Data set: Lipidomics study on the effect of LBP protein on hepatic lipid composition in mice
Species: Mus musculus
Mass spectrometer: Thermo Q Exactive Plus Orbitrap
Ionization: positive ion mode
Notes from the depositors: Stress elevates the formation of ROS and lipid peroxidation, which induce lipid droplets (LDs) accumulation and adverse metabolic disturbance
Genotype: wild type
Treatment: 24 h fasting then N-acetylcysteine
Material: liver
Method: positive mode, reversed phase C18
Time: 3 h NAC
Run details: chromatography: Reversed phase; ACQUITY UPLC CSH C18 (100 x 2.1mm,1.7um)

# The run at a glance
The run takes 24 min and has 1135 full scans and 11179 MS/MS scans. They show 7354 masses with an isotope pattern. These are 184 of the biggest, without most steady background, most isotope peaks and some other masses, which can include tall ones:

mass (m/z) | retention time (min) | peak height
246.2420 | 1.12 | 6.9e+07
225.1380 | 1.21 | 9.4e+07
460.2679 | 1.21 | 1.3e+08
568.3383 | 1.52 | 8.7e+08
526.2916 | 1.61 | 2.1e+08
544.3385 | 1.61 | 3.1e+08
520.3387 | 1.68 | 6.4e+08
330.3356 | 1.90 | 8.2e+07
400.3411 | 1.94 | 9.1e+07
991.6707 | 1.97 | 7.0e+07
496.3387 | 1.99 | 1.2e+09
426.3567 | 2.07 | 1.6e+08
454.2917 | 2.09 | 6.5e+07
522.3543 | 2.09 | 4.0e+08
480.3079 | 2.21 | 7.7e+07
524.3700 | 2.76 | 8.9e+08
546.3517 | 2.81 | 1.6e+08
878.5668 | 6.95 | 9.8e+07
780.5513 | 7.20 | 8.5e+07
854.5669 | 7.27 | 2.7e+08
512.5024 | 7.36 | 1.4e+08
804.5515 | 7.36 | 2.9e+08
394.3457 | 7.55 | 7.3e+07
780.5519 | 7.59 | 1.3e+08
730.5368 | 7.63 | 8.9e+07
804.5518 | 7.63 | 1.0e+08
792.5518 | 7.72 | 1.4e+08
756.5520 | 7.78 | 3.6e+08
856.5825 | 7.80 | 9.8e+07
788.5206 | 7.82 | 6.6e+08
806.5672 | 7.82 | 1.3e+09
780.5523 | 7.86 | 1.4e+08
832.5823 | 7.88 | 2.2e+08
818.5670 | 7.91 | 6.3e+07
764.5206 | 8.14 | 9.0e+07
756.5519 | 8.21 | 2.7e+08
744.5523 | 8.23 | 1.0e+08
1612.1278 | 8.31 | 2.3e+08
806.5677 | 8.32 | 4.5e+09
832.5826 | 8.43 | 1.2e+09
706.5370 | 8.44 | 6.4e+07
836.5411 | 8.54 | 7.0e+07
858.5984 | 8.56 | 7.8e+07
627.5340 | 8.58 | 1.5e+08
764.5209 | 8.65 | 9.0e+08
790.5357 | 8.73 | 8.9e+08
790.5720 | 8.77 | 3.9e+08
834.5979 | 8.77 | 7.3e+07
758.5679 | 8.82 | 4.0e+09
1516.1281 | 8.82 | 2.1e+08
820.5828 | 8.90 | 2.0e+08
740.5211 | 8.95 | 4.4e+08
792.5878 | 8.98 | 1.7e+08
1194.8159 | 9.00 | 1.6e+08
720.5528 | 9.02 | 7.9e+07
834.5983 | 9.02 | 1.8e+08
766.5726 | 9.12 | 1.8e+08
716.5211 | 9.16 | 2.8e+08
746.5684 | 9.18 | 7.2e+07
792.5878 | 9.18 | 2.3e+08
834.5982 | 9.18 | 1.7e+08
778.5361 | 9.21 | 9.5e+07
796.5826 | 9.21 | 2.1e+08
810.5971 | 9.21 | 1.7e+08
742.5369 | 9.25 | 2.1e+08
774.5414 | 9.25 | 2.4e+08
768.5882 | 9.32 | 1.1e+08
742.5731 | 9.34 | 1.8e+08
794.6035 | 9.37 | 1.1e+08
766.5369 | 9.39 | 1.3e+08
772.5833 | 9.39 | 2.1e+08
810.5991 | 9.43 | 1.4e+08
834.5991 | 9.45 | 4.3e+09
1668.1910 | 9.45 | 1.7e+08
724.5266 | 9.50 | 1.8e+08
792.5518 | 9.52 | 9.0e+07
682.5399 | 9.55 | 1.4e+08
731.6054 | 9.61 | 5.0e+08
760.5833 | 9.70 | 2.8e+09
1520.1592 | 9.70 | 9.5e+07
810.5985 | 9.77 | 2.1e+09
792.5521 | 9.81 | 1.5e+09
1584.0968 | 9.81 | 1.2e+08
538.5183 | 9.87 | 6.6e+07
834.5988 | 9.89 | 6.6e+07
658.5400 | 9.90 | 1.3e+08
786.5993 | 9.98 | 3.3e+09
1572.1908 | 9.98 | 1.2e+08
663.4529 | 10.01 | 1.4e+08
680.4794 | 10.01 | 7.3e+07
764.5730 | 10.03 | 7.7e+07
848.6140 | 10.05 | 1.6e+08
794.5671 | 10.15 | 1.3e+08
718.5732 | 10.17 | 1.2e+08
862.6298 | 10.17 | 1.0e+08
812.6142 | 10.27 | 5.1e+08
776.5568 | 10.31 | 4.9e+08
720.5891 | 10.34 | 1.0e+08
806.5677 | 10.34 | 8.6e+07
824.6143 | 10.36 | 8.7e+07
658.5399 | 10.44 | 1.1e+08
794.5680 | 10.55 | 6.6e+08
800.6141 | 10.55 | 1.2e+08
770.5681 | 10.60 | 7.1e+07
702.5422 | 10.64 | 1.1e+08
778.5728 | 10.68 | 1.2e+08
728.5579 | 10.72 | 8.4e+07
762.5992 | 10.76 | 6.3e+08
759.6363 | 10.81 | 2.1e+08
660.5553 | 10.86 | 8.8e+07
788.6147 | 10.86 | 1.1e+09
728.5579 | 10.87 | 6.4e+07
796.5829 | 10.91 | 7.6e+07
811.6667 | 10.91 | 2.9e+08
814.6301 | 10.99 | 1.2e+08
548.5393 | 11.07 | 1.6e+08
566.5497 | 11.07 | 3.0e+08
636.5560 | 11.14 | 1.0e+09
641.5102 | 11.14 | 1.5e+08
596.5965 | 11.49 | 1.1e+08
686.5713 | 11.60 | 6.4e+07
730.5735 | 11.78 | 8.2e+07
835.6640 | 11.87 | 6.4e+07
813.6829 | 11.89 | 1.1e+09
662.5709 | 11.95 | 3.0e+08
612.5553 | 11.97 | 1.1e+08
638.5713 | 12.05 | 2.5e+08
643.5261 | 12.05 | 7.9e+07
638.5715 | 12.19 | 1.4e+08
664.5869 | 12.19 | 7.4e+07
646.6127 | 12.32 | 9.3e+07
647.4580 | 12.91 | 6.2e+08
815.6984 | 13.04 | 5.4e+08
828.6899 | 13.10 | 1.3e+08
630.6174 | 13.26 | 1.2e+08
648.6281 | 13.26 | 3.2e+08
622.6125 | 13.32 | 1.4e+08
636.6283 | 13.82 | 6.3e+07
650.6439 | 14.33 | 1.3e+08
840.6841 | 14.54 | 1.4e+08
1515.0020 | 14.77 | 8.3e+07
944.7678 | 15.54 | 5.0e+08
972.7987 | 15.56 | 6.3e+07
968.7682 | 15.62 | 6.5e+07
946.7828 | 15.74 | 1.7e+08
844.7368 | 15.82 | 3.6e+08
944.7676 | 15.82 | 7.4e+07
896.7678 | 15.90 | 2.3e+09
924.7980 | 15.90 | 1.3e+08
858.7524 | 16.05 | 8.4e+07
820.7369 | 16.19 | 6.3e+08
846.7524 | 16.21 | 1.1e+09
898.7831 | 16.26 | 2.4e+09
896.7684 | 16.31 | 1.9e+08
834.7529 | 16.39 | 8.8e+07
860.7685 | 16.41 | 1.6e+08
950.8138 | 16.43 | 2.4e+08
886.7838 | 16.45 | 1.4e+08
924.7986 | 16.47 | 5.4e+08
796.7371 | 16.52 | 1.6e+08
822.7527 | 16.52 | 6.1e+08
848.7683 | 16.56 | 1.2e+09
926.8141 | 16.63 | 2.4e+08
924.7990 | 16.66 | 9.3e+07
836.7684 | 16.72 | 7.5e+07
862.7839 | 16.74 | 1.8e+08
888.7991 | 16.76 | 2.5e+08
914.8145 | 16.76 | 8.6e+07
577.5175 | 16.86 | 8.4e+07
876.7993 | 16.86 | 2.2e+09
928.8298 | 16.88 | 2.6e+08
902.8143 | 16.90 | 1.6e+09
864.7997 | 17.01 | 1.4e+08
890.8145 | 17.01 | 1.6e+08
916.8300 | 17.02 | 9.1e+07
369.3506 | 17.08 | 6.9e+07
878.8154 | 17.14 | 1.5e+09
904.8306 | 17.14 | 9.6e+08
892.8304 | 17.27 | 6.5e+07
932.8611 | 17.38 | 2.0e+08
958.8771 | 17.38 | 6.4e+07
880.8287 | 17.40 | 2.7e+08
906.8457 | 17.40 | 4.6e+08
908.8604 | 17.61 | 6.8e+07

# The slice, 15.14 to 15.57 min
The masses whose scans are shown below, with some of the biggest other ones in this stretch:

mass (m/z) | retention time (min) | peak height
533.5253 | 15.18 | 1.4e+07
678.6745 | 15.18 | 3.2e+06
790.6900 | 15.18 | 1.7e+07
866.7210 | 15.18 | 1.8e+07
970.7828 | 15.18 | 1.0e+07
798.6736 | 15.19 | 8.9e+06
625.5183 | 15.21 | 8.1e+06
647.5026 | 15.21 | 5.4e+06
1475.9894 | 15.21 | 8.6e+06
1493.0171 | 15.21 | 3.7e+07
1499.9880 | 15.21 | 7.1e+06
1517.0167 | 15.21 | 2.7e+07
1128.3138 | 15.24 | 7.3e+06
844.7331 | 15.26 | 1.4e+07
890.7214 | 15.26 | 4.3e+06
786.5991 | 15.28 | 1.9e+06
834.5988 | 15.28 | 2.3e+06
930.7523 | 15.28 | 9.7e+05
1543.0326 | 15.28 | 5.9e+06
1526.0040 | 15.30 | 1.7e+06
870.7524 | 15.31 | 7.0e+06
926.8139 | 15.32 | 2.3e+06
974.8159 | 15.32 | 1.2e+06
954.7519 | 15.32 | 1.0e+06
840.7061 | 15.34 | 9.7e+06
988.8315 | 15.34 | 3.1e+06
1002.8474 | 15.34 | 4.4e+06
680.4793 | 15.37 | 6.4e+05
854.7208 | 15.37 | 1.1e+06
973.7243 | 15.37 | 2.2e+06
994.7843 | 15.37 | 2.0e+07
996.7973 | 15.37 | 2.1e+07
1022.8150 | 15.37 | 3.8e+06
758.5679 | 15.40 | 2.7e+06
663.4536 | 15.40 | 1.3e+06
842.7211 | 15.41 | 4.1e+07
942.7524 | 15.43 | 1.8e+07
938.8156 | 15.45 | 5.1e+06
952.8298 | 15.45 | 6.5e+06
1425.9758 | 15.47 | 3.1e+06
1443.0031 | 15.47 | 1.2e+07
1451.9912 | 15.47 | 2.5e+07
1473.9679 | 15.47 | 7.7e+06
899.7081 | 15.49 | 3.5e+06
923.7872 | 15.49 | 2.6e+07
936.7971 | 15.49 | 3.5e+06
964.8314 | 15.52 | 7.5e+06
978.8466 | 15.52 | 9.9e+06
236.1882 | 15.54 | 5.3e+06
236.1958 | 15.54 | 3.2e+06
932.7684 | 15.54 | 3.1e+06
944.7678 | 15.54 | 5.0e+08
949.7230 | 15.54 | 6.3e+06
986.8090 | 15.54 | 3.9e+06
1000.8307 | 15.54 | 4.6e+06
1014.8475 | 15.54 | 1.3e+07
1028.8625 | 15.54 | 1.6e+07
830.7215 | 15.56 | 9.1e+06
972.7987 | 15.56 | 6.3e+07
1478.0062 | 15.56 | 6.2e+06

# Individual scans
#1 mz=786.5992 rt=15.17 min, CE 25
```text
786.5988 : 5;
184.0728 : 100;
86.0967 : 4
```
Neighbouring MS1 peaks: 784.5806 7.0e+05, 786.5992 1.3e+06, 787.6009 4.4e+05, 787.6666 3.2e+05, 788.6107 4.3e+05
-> Ion formula C44H85NO8P+; adduct and structure open. (p = 1.00). Likely class: Glycerophospholipids.
Peak assignments: 786.5988 C44H85NO8P+ precursor; 184.0728 C5H15NO4P+

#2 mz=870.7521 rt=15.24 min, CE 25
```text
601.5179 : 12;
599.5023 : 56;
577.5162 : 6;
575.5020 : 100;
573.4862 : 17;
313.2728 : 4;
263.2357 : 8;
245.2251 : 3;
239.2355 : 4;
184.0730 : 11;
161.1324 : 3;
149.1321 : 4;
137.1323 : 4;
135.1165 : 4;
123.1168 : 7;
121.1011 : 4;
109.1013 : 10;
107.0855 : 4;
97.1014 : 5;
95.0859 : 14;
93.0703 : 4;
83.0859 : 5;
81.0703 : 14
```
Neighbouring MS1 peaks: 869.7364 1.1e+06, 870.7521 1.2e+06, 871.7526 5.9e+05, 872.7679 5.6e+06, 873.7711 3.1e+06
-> Lipid: TG 52:5 (C55H96O6, [M+NH4]+).
Peak assignments: 601.5179 C39H69O4+; 599.5023 C39H67O4+; 575.5020 C37H67O4+; 573.4862 C37H65O4+; 135.1165 C10H15+; 123.1168 C9H15+; 121.1011 C9H13+; 109.1013 C8H13+; 97.1014 C7H13+; 95.0859 C7H11+; 83.0859 C6H11+; 81.0703 C6H9+

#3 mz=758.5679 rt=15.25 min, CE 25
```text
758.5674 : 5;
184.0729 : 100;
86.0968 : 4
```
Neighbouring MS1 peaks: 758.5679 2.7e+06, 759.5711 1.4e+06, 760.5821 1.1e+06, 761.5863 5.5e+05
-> Lipid PC 34:2 (C42H80NO8P, [M+H]+); chains and positions are not fixed. (p = 0.99).
Peak assignments: 758.5674 C42H81NO8P+ precursor; 184.0729 C5H15NO4P+

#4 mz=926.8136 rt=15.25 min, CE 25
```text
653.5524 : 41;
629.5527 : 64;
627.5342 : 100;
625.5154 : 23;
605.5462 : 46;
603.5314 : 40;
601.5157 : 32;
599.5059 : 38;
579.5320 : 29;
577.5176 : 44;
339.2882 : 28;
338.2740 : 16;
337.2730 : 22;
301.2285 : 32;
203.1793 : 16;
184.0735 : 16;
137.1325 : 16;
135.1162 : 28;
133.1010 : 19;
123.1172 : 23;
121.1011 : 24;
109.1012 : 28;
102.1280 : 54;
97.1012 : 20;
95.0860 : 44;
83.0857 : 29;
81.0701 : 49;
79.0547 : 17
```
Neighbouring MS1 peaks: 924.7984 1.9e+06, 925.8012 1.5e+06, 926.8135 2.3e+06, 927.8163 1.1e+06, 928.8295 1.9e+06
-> Ion formula C57H109NNaO6+; adduct and structure open. Another ion of the same compound would help confirm this. (p = 0.96).
Peak assignments: 629.5527 C41H73O4+; 627.5342 C39H72NaO4+; 625.5154 C39H70NaO4+; 603.5314 C37H72NaO4+; 601.5157 C37H70NaO4+; 579.5320 C35H72NaO4+; 339.2882 C19H40NaO3+; 203.1793 C15H23+; 137.1325 C10H17+; 135.1162 C10H15+; 133.1010 C10H13+; 123.1172 C9H15+; 121.1011 C9H13+; 109.1012 C8H13+; 102.1280 C6H16N+; 97.1012 C7H13+; 95.0860 C7H11+; 83.0857 C6H11+; 81.0701 C6H9+; 79.0547 C6H7+

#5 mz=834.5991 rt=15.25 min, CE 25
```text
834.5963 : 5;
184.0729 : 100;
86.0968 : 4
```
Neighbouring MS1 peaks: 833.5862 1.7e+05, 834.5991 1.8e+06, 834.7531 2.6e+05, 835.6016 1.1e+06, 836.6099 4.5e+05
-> Lipid: PC 40:6 (C48H84NO8P, [M+H]+). Sum composition; the individual chains are not resolved.
Peak assignments: 834.5963 C48H85NO8P+ precursor; 184.0729 C5H15NO4P+; 86.0968 C5H12N+

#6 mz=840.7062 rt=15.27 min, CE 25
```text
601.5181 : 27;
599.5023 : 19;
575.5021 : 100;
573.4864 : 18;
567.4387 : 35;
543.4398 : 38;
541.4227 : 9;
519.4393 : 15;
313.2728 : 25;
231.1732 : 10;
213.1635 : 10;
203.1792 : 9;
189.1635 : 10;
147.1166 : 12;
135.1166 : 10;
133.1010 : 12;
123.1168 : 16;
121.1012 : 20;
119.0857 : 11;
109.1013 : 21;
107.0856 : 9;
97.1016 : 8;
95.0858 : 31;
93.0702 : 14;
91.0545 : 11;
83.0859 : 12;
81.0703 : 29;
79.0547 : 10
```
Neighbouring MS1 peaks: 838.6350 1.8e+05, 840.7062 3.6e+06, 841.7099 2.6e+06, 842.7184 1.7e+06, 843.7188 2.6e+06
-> triacylglycerol; TG 50:6; C53H90O6; [M+NH4]+.
Peak assignments: 601.5181 C39H69O4+; 599.5023 C39H67O4+; 575.5021 C37H67O4+; 573.4864 C37H65O4+; 543.4398 C35H59O4+; 519.4393 C33H59O4+; 213.1635 C16H21+; 203.1792 C15H23+; 189.1635 C14H21+; 147.1166 C11H15+; 135.1166 C10H15+; 133.1010 C10H13+; 123.1168 C9H15+; 121.1012 C9H13+; 119.0857 C9H11+; 109.1013 C8H13+; 107.0856 C8H11+; 97.1016 C7H13+; 95.0858 C7H11+; 93.0702 C7H9+; 91.0545 C7H7+; 83.0859 C6H11+; 81.0703 C6H9+; 79.0547 C6H7+

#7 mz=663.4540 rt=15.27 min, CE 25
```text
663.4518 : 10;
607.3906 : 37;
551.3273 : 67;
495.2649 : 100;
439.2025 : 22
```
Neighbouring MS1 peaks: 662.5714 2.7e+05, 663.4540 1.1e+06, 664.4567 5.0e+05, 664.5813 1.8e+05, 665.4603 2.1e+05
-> C42H63O4P, seen as [M+H]+. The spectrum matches Tris(2,4-di-tert-butylphenyl)phosphate, CC(C)(C)c1ccc(OP(=O)(Oc2ccc(C(C)(C)C)cc2C(C)(C)C)Oc2ccc(C(C)(C)C)cc2C(C)(C)C)c(C(C)(C)C)c1 (MSI level 2).
Peak assignments: 663.4518 C42H64O4P+ precursor; 607.3906 C38H56O4P+; 551.3273 C34H48O4P+; 495.2649 C30H40O4P+; 439.2025 C26H32O4P+

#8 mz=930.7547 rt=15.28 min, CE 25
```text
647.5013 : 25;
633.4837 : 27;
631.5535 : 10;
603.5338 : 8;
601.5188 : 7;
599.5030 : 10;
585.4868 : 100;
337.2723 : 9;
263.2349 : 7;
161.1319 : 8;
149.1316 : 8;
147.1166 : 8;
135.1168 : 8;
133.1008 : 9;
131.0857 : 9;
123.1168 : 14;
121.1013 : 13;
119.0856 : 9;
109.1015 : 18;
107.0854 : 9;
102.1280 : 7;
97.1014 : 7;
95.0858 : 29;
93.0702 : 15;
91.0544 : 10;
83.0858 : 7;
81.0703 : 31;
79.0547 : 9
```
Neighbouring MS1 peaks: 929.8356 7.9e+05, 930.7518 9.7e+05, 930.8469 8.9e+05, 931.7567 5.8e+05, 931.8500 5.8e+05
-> Ion formula C60H100NO6+; adduct and structure open. (p = 0.95). Likely class: Glycerolipids.
Peak assignments: 631.5535 C40H73NO4+•; 603.5338 C39H71O4+; 601.5188 C39H69O4+; 599.5030 C39H67O4+; 585.4868 C38H65O4+; 161.1319 C12H17+; 147.1166 C11H15+; 135.1168 C10H15+; 133.1008 C10H13+; 131.0857 C10H11+; 123.1168 C9H15+; 121.1013 C9H13+; 119.0856 C9H11+; 109.1015 C8H13+; 107.0854 C8H11+; 97.1014 C7H13+; 95.0858 C7H11+; 93.0702 C7H9+; 91.0544 C7H7+; 83.0858 C6H11+; 81.0703 C6H9+; 79.0547 C6H7+

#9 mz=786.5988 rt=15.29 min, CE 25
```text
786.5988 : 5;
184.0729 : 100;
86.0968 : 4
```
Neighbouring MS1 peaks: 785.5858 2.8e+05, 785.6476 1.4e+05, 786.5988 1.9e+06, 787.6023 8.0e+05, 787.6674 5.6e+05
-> Ion formula C44H85NO8P+; adduct and structure open. (p = 1.00). Likely class: Glycerophospholipids.
Peak assignments: 786.5988 C44H85NO8P+ precursor; 184.0729 C5H15NO4P+

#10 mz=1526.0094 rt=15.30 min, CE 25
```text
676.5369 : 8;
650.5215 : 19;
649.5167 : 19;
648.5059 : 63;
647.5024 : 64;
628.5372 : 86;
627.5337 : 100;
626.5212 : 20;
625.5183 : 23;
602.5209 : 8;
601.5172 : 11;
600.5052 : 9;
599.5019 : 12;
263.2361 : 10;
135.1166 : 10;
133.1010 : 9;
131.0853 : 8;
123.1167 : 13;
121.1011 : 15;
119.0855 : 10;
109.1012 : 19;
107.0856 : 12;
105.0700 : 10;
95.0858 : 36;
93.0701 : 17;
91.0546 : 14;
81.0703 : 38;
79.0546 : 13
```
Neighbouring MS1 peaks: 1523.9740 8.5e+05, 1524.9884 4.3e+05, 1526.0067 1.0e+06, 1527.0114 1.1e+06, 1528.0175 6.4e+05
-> Best ion formula, uncertain: C87H147O17P2+. Much of the strong signal is not assigned to this ion.

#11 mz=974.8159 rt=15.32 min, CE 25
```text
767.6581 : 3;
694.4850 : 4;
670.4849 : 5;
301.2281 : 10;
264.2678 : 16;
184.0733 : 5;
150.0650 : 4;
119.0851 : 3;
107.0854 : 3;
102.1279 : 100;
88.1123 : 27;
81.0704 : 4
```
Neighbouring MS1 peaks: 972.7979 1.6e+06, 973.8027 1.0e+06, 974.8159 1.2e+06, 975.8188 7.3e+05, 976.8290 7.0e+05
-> Best ion formula, uncertain: C63H108NO6+. (p = 0.83)

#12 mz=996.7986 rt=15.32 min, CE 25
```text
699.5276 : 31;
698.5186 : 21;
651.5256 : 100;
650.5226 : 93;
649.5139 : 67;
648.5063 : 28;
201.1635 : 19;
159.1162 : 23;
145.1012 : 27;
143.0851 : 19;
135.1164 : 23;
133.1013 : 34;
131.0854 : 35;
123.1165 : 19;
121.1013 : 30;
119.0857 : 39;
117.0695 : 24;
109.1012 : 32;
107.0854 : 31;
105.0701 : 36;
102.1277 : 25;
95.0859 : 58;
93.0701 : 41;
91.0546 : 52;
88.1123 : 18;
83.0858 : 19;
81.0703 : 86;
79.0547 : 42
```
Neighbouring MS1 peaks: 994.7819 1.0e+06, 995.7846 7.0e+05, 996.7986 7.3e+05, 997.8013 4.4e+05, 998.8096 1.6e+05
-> Ion formula C65H106NO6+; adduct and structure open. (p = 0.98). Likely class: Glycerolipids.
Peak assignments: 698.5186 C46H68NO4+; 651.5256 C42H69NO4+•; 201.1635 C15H21+; 159.1162 C12H15+; 145.1012 C11H13+; 143.0851 C11H11+; 135.1164 C10H15+; 133.1013 C10H13+; 131.0854 C10H11+; 123.1165 C9H15+; 121.1013 C9H13+; 119.0857 C9H11+; 117.0695 C9H9+; 109.1012 C8H13+; 107.0854 C8H11+; 105.0701 C8H9+; 95.0859 C7H11+; 93.0701 C7H9+; 91.0546 C7H7+; 83.0858 C6H11+; 81.0703 C6H9+; 79.0547 C6H7+

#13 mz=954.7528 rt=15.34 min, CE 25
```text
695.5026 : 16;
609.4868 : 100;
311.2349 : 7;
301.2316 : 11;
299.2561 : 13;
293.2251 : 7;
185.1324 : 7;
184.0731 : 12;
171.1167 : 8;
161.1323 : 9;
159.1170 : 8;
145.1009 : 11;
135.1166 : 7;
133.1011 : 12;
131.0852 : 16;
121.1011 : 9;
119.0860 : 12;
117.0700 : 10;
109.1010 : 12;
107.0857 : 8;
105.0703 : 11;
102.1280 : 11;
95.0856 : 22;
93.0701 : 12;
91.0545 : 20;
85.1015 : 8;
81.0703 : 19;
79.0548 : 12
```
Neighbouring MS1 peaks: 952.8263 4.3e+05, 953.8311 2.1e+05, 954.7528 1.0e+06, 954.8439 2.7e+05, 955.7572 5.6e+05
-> Ion formula C62H100NO6+; adduct and structure open. (p = 1.00). Likely class: Glycerolipids.
Peak assignments: 695.5026 C47H67O4+; 609.4868 C40H65O4+; 185.1324 C14H17+; 171.1167 C13H15+; 161.1323 C12H17+; 159.1170 C12H15+; 145.1009 C11H13+; 135.1166 C10H15+; 133.1011 C10H13+; 131.0852 C10H11+; 121.1011 C9H13+; 119.0860 C9H11+; 117.0700 C9H9+; 109.1010 C8H13+; 107.0857 C8H11+; 105.0703 C8H9+; 95.0856 C7H11+; 93.0701 C7H9+; 91.0545 C7H7+; 85.1015 C6H13+; 81.0703 C6H9+; 79.0548 C6H7+

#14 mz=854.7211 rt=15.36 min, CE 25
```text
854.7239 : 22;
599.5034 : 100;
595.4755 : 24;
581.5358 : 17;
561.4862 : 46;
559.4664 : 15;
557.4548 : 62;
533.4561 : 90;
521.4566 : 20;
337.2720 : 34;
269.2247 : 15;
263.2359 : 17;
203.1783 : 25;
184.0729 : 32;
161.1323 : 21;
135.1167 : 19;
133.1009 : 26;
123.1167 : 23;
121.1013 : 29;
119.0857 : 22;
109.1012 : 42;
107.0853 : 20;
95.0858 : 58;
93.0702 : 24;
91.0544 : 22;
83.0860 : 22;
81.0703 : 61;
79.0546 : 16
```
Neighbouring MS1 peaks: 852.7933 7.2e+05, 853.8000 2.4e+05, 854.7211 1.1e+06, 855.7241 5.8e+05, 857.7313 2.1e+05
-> Level 3: TG 51:6 | C54H92O6 | [M+NH4]+.
Peak assignments: 854.7239 C54H96NO6+ precursor; 599.5034 C39H67O4+; 595.4755 C39H63O4+; 561.4862 C36H65O4+; 533.4561 C34H61O4+; 521.4566 C33H61O4+; 161.1323 C12H17+; 135.1167 C10H15+; 133.1009 C10H13+; 123.1167 C9H15+; 121.1013 C9H13+; 119.0857 C9H11+; 109.1012 C8H13+; 107.0853 C8H11+; 95.0858 C7H11+; 93.0702 C7H9+; 91.0544 C7H7+; 83.0860 C6H11+; 81.0703 C6H9+; 79.0546 C6H7+

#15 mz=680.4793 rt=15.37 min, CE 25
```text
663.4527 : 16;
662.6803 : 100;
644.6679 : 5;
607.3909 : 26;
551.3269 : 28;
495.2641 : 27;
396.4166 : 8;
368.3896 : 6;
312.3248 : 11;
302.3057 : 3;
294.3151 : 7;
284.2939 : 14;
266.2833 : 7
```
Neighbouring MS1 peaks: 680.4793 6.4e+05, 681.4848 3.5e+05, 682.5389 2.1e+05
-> Ion formula C42H67NO4P+; adduct and structure open. Another ion of the same compound would help confirm this.

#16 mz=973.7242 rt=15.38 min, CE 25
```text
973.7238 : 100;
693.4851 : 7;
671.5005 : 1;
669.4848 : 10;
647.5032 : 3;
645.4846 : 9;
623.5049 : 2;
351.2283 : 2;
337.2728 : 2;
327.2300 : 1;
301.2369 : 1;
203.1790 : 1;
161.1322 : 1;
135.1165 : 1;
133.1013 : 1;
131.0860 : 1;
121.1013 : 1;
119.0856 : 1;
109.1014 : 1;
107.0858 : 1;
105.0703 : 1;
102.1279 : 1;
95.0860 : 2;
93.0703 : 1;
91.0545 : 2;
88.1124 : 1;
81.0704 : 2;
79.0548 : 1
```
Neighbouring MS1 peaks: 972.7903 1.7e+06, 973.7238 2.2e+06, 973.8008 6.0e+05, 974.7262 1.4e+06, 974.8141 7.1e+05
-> Likely formula C63H98O6 ([M+Na]+, ion C63H98NaO6+). (p = 0.94).
Peak assignments: 973.7238 C63H98NaO6+ precursor; 693.4851 C45H66NaO4+; 671.5005 C43H68NaO4+; 669.4848 C43H66NaO4+; 645.4846 C41H66NaO4+; 327.2300 C20H32NaO2+; 301.2369 C17H33O4+; 203.1790 C15H23+; 161.1322 C12H17+; 135.1165 C10H15+; 133.1013 C10H13+; 131.0860 C10H11+; 121.1013 C9H13+; 119.0856 C9H11+; 109.1014 C8H13+; 107.0858 C8H11+; 105.0703 C8H9+; 95.0860 C7H11+; 93.0703 C7H9+; 91.0545 C7H7+; 81.0704 C6H9+; 79.0548 C6H7+

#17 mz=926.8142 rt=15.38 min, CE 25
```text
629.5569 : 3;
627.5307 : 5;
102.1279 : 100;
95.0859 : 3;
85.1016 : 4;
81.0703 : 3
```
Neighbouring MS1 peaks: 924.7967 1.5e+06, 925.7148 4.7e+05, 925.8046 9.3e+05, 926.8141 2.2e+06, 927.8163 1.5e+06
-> Ion formula C57H109NNaO6+; adduct and structure open. Another ion of the same compound would help confirm this. (p = 0.95).
Peak assignments: 627.5307 C39H72NaO4+; 102.1279 C6H16N+; 85.1016 C6H13+

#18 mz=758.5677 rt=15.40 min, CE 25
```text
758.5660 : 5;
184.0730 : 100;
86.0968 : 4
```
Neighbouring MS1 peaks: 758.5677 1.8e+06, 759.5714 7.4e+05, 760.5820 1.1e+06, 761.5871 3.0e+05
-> Lipid PC 34:2 (C42H80NO8P, [M+H]+); chains and positions are not fixed. (p = 0.99).
Peak assignments: 758.5660 C42H81NO8P+ precursor; 184.0730 C5H15NO4P+

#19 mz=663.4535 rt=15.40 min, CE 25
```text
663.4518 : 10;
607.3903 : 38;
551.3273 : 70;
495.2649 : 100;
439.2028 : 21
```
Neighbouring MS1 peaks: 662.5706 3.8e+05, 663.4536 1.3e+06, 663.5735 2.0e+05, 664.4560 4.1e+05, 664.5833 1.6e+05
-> Putatively Tris(2,4-di-tert-butylphenyl)phosphate (C42H63O4P, [M+H]+): CC(C)(C)c1ccc(OP(=O)(Oc2ccc(C(C)(C)C)cc2C(C)(C)C)Oc2ccc(C(C)(C)C)cc2C(C)(C)C)c(C(C)(C)C)c1. Belongs to Organic acids and derivatives / Organic phosphoric acids and derivatives.
Peak assignments: 663.4518 C42H64O4P+ precursor; 607.3903 C38H56O4P+; 551.3273 C34H48O4P+; 495.2649 C30H40O4P+; 439.2028 C26H32O4P+

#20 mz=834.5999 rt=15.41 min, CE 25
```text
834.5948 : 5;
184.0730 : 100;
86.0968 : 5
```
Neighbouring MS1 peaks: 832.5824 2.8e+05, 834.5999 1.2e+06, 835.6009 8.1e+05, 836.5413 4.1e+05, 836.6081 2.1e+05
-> Likely formula C48H84NO8P ([M+H]+, ion C48H85NO8P+). (p = 1.00). Likely class: Glycerophospholipids.
Peak assignments: 834.5948 C48H85NO8P+ precursor; 184.0730 C5H15NO4P+; 86.0968 C5H12N+

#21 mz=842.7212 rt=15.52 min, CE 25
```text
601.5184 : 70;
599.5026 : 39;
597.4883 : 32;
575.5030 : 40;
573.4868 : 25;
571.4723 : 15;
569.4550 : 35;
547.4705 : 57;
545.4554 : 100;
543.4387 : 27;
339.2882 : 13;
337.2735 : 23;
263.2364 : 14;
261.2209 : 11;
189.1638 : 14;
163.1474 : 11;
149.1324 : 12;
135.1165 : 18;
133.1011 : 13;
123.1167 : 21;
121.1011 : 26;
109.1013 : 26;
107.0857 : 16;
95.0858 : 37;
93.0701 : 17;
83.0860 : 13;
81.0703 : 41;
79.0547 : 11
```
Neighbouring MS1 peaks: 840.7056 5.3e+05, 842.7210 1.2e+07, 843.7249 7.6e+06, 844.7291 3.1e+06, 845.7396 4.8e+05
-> Lipid: TG 50:5 (C53H92O6, [M+NH4]+).
Peak assignments: 601.5184 C39H69O4+; 599.5026 C39H67O4+; 597.4883 C39H65O4+; 575.5030 C37H67O4+; 573.4868 C37H65O4+; 571.4723 C37H63O4+; 569.4550 C37H61O4+; 545.4554 C35H61O4+; 337.2735 C21H37O3+; 263.2364 C18H31O+; 261.2209 C18H29O+; 189.1638 C14H21+; 149.1324 C11H17+; 135.1165 C10H15+; 133.1011 C10H13+; 123.1167 C9H15+; 121.1011 C9H13+; 109.1013 C8H13+; 107.0857 C8H11+; 95.0858 C7H11+; 93.0701 C7H9+; 83.0860 C6H11+; 81.0703 C6H9+; 79.0547 C6H7+

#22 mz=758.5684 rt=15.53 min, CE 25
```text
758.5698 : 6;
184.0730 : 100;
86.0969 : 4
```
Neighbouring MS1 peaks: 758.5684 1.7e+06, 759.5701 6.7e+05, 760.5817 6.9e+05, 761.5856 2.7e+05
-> Lipid PC 34:2 (C42H80NO8P, [M+H]+); chains and positions are not fixed. (p = 0.99).
Peak assignments: 758.5698 C42H81NO8P+ precursor; 184.0730 C5H15NO4P+

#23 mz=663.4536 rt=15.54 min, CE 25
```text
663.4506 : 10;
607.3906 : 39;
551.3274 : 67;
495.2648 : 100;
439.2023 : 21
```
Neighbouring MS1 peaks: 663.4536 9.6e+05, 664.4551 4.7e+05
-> Tris(2,4-di-tert-butylphenyl)phosphate, C42H63O4P, [M+H]+, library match (level 2). SMILES CC(C)(C)c1ccc(OP(=O)(Oc2ccc(C(C)(C)C)cc2C(C)(C)C)Oc2ccc(C(C)(C)C)cc2C(C)(C)C)c(C(C)(C)C)c1. (Organic phosphoric acids and derivatives).
Peak assignments: 663.4506 C42H64O4P+ precursor; 607.3906 C38H56O4P+; 551.3274 C34H48O4P+; 495.2648 C30H40O4P+; 439.2023 C26H32O4P+

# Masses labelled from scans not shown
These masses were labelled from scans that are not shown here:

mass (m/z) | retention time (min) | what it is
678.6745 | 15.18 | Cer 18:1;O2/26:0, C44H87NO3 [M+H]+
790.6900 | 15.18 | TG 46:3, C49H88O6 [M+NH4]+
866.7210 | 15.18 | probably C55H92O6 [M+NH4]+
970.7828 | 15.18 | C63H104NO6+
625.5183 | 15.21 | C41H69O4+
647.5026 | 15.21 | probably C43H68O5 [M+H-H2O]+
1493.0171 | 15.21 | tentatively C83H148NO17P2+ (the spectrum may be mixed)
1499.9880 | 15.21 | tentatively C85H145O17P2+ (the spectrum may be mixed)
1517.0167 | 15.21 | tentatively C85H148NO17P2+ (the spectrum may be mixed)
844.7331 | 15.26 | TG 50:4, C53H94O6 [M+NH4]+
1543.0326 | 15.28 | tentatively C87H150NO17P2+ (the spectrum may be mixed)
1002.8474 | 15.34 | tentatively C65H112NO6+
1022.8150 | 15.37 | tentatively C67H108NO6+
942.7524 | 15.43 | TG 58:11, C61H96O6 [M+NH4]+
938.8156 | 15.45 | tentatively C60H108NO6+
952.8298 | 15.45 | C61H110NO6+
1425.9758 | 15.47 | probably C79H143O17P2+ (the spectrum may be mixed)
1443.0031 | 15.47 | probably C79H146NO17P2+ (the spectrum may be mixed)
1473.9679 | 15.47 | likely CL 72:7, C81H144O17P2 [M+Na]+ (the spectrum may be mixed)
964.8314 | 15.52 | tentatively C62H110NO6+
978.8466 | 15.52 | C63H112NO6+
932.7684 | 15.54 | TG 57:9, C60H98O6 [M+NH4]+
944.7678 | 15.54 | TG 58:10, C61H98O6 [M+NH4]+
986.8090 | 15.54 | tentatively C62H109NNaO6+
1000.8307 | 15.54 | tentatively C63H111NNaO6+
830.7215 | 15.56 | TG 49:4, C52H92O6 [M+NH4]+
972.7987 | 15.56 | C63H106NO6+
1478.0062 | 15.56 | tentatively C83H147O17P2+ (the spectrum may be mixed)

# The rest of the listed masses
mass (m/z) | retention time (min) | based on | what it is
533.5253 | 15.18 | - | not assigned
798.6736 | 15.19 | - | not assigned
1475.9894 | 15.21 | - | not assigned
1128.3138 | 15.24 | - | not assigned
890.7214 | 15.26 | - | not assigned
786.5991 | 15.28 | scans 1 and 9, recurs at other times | C44H85NO8P+ (perhaps background, or a peak's tail)
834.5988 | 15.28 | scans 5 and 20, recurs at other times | PC 40:6, C48H84NO8P [M+H]+ (perhaps background, or a peak's tail)
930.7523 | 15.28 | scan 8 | C60H100NO6+
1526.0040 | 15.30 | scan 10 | tentatively C87H147O17P2+ (the spectrum may be mixed)
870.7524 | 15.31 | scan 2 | TG 52:5, C55H96O6 [M+NH4]+
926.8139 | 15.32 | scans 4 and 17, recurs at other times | probably C57H109NNaO6+ (perhaps background, or a peak's tail)
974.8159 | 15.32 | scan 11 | tentatively C63H108NO6+
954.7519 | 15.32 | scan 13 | C62H100NO6+
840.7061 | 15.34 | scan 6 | TG 50:6, C53H90O6 [M+NH4]+
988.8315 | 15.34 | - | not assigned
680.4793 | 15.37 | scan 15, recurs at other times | probably C42H67NO4P+ (perhaps background, or a peak's tail)
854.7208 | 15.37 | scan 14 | TG 51:6, C54H92O6 [M+NH4]+
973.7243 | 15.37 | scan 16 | probably C63H98O6 [M+Na]+
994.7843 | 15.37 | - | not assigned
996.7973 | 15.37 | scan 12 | C65H106NO6+
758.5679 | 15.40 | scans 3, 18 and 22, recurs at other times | PC 34:2, C42H80NO8P [M+H]+ (perhaps background, or a peak's tail)
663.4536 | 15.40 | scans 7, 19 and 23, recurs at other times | putatively Tris(2,4-di-tert-butylphenyl)phosphate, C42H63O4P [M+H]+, usually a lab contaminant (perhaps background, or a peak's tail)
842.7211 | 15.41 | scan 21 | TG 50:5, C53H92O6 [M+NH4]+
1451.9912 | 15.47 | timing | probably [M+H]+ of the molecule that gives 1473.9679 (likely CL 72:7)
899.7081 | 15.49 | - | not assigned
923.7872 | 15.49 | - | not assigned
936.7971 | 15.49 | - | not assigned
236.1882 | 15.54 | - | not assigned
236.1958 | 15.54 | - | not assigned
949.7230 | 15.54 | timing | probably [M+Na]+ of the molecule that gives 944.7678 (TG 58:10)
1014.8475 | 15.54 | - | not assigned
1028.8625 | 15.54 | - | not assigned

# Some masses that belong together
- At 15.47 min, 2 masses probably come from one molecule, likely CL 72:7 (C81H144O17P2): 1473.9679 [M+Na]+ and 1451.9912 [M+H]+.
- At 15.54 min, 2 masses probably come from one molecule, TG 58:10 (C61H98O6): 944.7678 [M+NH4]+ and 949.7230 [M+Na]+.